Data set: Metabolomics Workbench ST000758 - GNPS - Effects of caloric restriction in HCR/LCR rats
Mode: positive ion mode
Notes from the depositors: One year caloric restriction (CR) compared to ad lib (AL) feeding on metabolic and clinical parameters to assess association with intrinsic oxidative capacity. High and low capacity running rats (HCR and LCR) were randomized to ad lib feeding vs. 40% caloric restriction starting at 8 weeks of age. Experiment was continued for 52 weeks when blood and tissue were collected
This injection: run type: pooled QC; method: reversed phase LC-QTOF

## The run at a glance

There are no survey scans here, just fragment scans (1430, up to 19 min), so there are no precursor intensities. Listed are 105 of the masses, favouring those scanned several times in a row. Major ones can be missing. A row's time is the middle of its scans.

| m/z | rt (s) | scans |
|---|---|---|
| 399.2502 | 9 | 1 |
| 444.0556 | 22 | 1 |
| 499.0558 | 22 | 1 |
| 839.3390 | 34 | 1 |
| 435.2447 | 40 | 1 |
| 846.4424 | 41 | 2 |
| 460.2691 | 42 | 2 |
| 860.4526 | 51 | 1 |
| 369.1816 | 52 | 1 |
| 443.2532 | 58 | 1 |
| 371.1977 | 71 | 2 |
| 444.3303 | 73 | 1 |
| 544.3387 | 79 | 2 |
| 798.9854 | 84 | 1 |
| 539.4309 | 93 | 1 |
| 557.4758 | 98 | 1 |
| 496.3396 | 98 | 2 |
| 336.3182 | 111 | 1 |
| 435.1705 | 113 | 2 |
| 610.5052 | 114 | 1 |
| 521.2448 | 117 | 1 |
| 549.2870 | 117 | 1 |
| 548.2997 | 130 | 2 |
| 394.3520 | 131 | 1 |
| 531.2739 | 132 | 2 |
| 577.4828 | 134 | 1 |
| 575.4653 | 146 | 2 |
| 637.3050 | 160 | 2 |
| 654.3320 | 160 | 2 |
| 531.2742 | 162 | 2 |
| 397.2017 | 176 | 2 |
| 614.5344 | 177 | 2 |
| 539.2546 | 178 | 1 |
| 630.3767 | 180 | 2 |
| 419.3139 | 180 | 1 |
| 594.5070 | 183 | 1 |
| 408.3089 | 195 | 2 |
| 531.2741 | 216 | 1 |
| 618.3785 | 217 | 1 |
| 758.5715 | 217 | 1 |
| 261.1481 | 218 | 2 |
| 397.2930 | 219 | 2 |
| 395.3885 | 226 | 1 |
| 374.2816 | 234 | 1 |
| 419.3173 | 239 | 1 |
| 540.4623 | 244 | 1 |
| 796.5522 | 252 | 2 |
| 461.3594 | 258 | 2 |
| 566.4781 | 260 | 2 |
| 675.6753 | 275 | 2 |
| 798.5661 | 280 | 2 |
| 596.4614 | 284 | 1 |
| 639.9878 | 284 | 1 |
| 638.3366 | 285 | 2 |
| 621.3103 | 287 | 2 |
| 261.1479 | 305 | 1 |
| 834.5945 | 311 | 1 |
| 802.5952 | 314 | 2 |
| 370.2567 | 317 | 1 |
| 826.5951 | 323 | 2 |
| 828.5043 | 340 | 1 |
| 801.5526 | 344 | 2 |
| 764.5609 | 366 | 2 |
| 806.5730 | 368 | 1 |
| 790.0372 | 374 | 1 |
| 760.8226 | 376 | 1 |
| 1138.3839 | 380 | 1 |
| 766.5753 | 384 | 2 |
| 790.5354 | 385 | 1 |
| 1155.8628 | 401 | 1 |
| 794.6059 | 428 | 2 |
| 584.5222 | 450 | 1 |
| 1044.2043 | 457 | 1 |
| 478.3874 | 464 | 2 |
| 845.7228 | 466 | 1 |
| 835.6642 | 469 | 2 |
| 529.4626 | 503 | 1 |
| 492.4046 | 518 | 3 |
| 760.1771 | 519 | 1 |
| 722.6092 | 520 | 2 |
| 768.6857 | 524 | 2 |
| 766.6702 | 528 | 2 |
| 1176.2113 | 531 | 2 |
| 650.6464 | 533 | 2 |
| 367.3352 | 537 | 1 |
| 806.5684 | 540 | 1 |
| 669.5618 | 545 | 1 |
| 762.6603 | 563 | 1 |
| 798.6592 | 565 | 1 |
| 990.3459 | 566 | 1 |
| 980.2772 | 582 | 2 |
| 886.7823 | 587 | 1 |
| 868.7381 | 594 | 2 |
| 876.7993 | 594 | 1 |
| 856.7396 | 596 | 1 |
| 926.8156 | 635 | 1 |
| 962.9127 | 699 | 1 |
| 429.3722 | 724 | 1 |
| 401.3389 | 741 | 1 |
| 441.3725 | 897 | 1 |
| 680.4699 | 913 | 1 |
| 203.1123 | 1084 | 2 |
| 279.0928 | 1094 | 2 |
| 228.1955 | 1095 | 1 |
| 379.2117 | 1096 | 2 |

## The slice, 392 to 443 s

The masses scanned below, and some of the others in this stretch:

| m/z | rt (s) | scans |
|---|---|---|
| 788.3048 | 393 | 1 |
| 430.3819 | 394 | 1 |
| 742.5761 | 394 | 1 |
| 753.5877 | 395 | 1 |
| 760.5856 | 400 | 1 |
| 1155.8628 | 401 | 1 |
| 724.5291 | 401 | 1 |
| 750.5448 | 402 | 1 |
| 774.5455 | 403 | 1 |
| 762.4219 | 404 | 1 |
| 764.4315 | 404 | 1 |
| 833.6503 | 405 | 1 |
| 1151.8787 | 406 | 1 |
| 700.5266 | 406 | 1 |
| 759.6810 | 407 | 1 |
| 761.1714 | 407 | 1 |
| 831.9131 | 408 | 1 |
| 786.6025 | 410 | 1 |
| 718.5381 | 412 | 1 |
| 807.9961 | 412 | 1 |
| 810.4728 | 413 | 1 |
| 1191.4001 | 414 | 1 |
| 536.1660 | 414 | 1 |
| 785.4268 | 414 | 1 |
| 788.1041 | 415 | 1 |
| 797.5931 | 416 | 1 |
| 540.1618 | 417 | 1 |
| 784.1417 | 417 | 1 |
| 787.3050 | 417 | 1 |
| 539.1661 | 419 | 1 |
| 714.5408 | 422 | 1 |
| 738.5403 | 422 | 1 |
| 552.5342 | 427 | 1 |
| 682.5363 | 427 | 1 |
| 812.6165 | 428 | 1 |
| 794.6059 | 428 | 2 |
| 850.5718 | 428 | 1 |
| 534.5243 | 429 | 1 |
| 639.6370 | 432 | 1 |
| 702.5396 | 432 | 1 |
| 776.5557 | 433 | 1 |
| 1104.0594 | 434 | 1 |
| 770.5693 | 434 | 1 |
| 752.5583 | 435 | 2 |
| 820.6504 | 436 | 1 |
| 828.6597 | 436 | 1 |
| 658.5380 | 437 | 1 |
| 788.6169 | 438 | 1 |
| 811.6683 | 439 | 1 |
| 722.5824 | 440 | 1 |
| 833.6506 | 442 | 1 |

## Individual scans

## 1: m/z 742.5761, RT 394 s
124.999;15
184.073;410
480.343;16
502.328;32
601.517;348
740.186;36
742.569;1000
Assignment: Lipid: PC O-34:3 (C42H80NO7P, [M+H]+).
Assigned peaks: 742.569 C42H81NO7P+ (precursor) | 601.517 C39H69O4+ | 502.328 C26H49NO6P+ | 184.073 C5H15NO4P+

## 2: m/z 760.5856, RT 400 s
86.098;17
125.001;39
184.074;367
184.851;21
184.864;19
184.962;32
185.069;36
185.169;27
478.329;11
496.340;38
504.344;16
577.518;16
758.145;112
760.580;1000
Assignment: Level 3: PC 34:1 | C42H82NO8P | [M+H]+.
Assigned peaks: 760.580 C42H83NO8P+ (precursor) | 577.518 C37H69O4+ (loss of C5H14NO4P) | 504.344 C26H51NO6P+ | 496.340 C24H51NO7P+ | 184.074 C5H15NO4P+ | 125.001 C2H6O4P+

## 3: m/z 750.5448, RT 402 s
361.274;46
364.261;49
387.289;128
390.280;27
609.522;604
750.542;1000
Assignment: Composition C43H77NO7P+; not identified further.

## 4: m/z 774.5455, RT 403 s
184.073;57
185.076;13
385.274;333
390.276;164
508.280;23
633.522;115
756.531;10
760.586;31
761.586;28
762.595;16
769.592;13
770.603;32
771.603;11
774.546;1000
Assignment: Composition C45H77NO7P+; not identified further. Likely class: Glycerophospholipids.
Assigned peaks: 774.546 C45H77NO7P+ (precursor) | 508.280 C27H43NO6P+ | 390.276 C20H41NO4P+ | 184.073 C5H15NO4P+

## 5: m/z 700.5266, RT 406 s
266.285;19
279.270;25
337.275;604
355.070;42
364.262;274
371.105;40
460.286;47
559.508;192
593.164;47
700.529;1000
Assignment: Tentatively the lipid PE O-34:3 (C39H74NO7P, [M+H]+).
Assigned peaks: 700.529 C39H75NO7P+ (precursor) | 559.508 C37H67O3+ (loss of C2H8NO4P) | 337.275 C21H37O3+ | 279.270 C19H35O+

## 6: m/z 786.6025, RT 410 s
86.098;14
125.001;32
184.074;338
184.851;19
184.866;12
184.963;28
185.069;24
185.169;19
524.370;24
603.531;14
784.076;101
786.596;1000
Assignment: PC 36:2, C44H84NO8P, [M+H]+; phosphatidylcholine by its class-specific fragments.
Assigned peaks: 786.596 C44H85NO8P+ (precursor) | 524.370 C26H55NO7P+ | 184.074 C5H15NO4P+ | 125.001 C2H6O4P+

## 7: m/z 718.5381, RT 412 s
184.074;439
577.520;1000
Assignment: Composition C39H77NO8P+; not identified further. Likely class: Glycerophospholipids.
Assigned peaks: 577.520 C37H69O4+ (loss of C2H8NO4P) | 184.074 C5H15NO4P+

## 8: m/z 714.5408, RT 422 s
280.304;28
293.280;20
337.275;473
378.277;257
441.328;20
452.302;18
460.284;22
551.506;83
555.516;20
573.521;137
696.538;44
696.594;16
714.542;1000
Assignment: Ion formula probably C40H77NO7P+.
Assigned peaks: 714.542 C40H77NO7P+ (precursor) | 573.521 C38H69O3+ (loss of C2H8NO4P) | 555.516 C38H67O2+ | 460.284 C23H43NO6P+ | 337.275 C21H37O3+

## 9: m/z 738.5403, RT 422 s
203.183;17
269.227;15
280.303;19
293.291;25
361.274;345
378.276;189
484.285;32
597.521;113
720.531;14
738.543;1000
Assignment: C42H77NO7P+; most likely C42H76NO7P as [M+H]+. No structure assigned. Likely class: Glycerophospholipids.
Assigned peaks: 738.543 C42H77NO7P+ (precursor) | 720.531 C42H75NO6P+ (loss of H2O) | 597.521 C40H69O3+ (loss of C2H8NO4P) | 484.285 C25H43NO6P+ | 378.276 C19H41NO4P+ | 361.274 C23H37O3+ | 269.227 C20H29+

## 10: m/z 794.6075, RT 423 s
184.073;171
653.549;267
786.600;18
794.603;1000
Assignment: [M+H]+ of PC O-38:5, C46H84NO7P (rule-based lipid annotation).
Assigned peaks: 794.603 C46H85NO7P+ (precursor) | 184.073 C5H15NO4P+

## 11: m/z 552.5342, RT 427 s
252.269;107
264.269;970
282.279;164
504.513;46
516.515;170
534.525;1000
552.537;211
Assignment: Cer 18:1;O2/17:0, C35H69NO3, [M+H]+; ceramide by its class-specific fragments. Double-bond positions are not determined.
Assigned peaks: 552.537 C35H70NO3+ (precursor) | 534.525 C35H68NO2+ (loss of H2O) | 516.515 C35H66NO+ (loss of 2 H2O) | 504.513 C34H66NO+ (loss of CH4O2) | 282.279 C18H36NO+ | 264.269 C18H34N+ | 252.269 C17H34N+

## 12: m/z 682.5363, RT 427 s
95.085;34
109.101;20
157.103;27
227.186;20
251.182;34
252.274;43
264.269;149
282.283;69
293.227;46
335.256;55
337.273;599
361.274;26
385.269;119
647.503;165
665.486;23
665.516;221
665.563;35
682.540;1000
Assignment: Ion formula probably C43H72NO5+. Likely class: Glycerolipids.
Assigned peaks: 682.540 C43H72NO5+ (precursor) | 665.516 C43H69O5+ (loss of NH3) | 647.503 C43H67O4+ (loss of H2O + NH3) | 361.274 C23H37O3+ | 337.273 C21H37O3+ | 293.227 C22H29+ | 264.269 C18H34N+ | 95.085 C7H11+

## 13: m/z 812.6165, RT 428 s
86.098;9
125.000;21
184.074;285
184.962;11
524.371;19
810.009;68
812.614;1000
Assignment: Lipid: PC 38:3 (C46H86NO8P, [M+H]+).
Assigned peaks: 812.614 C46H87NO8P+ (precursor) | 524.371 C26H55NO7P+ | 184.074 C5H15NO4P+ | 125.000 C2H6O4P+

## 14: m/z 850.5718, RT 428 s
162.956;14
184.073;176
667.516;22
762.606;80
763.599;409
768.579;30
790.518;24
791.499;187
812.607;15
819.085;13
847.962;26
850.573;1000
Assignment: Elutes with scan 13, and the two masses fit one molecule, C46H86NO8P, as [M+H]+ there and [M+K]+ here. Probably PC 38:3, C46H86NO8P, as [M+K]+. Another ion of the same compound would help confirm this.
Assigned peaks: 850.573 C46H86KNO8P+ (precursor) | 791.499 C43H77KO8P+ (loss of C3H9N) | 790.518 C43H78KNO7P+ (loss of C3H8O) | 763.599 C46H84O6P+ (loss of H2KNO2)

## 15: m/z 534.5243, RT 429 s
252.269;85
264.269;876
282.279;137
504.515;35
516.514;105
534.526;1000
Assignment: Comes out with scan 11, and together they fit one molecule, C35H69NO3, as [M+H]+ there and [M+H-H2O]+ here. That would make the ion C35H68NO2+.
Assigned peaks: 534.526 C35H68NO2+ (precursor) | 516.514 C35H66NO+ (loss of H2O) | 282.279 C18H36NO+ | 264.269 C18H34N+ | 252.269 C17H34N+

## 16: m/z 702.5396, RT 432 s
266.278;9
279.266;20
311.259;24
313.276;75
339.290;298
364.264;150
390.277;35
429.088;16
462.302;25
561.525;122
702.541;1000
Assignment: C39H77NO7P+; most likely C39H76NO7P as [M+H]+. No structure assigned.
Assigned peaks: 702.541 C39H77NO7P+ (precursor) | 561.525 C37H69O3+ (loss of C2H8NO4P) | 390.277 C20H41NO4P+ | 339.290 C21H39O3+ | 313.276 C19H37O3+ | 311.259 C19H35O3+

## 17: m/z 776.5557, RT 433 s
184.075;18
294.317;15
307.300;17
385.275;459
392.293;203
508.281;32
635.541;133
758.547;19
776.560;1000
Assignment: Tentatively the lipid PE O-40:7 (C45H78NO7P, [M+H]+).
Assigned peaks: 776.560 C45H79NO7P+ (precursor) | 758.547 C45H77NO6P+ (loss of H2O) | 635.541 C43H71O3+ (loss of C2H8NO4P) | 508.281 C27H43NO6P+ | 385.275 C25H37O3+

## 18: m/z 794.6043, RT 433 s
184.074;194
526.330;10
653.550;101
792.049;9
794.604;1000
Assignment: Probably PC O-38:5, C46H84NO7P, as [M+H]+.
Assigned peaks: 794.604 C46H85NO7P+ (precursor) | 526.330 C28H49NO6P+ | 184.074 C5H15NO4P+

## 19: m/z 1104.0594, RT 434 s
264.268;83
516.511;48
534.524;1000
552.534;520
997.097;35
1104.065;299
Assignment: Ion formula probably C70H139N2O6+. Some main peaks are unassigned, so the spectrum may be mixed.

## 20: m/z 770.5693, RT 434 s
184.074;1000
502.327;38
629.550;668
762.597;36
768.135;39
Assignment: Composition C43H81NO8P+; not identified further. Likely class: Glycerophospholipids.
Assigned peaks: 629.550 C41H73O4+ (loss of C2H8NO4P) | 184.074 C5H15NO4P+

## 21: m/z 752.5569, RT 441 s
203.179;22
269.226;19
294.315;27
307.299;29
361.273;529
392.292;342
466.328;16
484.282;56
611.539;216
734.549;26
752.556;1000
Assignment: Lipid PE O-38:5 (C43H78NO7P, [M+H]+); chains and positions are not fixed.
Assigned peaks: 752.556 C43H79NO7P+ (precursor) | 734.549 C43H77NO6P+ (loss of H2O) | 611.539 C41H71O3+ (loss of C2H8NO4P) | 484.282 C25H43NO6P+ | 392.292 C20H43NO4P+ | 361.273 C23H37O3+ | 307.299 C21H39O+ | 294.315 C20H40N+ | 203.179 C15H23+

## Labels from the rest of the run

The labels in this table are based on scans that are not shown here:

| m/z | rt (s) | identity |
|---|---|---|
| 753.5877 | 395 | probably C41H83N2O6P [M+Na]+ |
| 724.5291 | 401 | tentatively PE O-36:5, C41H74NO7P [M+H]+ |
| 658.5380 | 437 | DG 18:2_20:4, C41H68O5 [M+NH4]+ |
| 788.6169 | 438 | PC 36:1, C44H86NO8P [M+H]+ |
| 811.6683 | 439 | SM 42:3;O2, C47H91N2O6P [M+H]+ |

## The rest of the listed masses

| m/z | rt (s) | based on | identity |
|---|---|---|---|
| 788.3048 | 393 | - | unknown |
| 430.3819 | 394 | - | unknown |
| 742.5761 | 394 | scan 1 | PC O-34:3, C42H80NO7P [M+H]+ |
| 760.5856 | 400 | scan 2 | PC 34:1, C42H82NO8P [M+H]+ |
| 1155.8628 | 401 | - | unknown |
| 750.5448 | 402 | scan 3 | probably C43H77NO7P+ |
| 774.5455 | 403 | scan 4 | C45H77NO7P+ |
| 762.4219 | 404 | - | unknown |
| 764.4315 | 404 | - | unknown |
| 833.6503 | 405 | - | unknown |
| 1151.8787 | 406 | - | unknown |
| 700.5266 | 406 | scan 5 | tentatively PE O-34:3, C39H74NO7P [M+H]+ |
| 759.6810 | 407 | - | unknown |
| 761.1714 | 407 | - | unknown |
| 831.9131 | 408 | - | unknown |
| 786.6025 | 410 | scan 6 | PC 36:2, C44H84NO8P [M+H]+ |
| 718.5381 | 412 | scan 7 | C39H77NO8P+ |
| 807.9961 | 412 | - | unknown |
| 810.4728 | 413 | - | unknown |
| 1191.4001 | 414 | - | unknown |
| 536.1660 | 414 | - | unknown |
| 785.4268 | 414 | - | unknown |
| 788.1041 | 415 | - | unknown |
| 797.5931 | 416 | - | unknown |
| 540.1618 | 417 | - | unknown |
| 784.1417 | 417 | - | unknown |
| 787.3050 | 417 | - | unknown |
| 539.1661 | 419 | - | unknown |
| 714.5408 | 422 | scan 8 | tentatively C40H77NO7P+ |
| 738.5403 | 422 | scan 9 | probably C42H76NO7P [M+H]+ |
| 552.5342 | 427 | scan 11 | Cer 18:1;O2/17:0, C35H69NO3 [M+H]+ |
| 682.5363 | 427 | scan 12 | tentatively C43H72NO5+ |
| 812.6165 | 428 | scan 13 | PC 38:3, C46H86NO8P [M+H]+ |
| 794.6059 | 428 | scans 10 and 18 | PC O-38:5, C46H84NO7P [M+H]+ |
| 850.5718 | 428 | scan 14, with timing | probably [M+K]+ of the molecule that gives 812.6165 (PC 38:3) |
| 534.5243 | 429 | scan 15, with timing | probably [M+H-H2O]+ of the molecule that gives 552.5342 (Cer 18:1;O2/17:0) |
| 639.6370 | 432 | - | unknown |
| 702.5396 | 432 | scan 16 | probably C39H76NO7P [M+H]+ |
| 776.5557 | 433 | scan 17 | tentatively PE O-40:7, C45H78NO7P [M+H]+ |
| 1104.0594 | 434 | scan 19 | tentatively C70H139N2O6+ (the spectrum may be mixed) |
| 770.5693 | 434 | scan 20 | C43H81NO8P+ |
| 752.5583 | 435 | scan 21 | PE O-38:5, C43H78NO7P [M+H]+ |
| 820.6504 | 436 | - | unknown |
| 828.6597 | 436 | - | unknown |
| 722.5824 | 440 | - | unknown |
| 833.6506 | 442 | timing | probably [M+Na]+ of the molecule that gives 811.6683 (SM 42:3;O2) |

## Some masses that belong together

- At 427 s, 2 masses probably come from one molecule, Cer 18:1;O2/17:0 (C35H69NO3): 552.5342 [M+H]+ and 534.5243 [M+H-H2O]+.
- At 428 s, 2 masses probably come from one molecule, PC 38:3 (C46H86NO8P): 812.6165 [M+H]+ and 850.5718 [M+K]+.
- At 439 s, 2 masses probably come from one molecule, SM 42:3;O2 (C47H91N2O6P): 811.6683 [M+H]+ and 833.6506 [M+Na]+.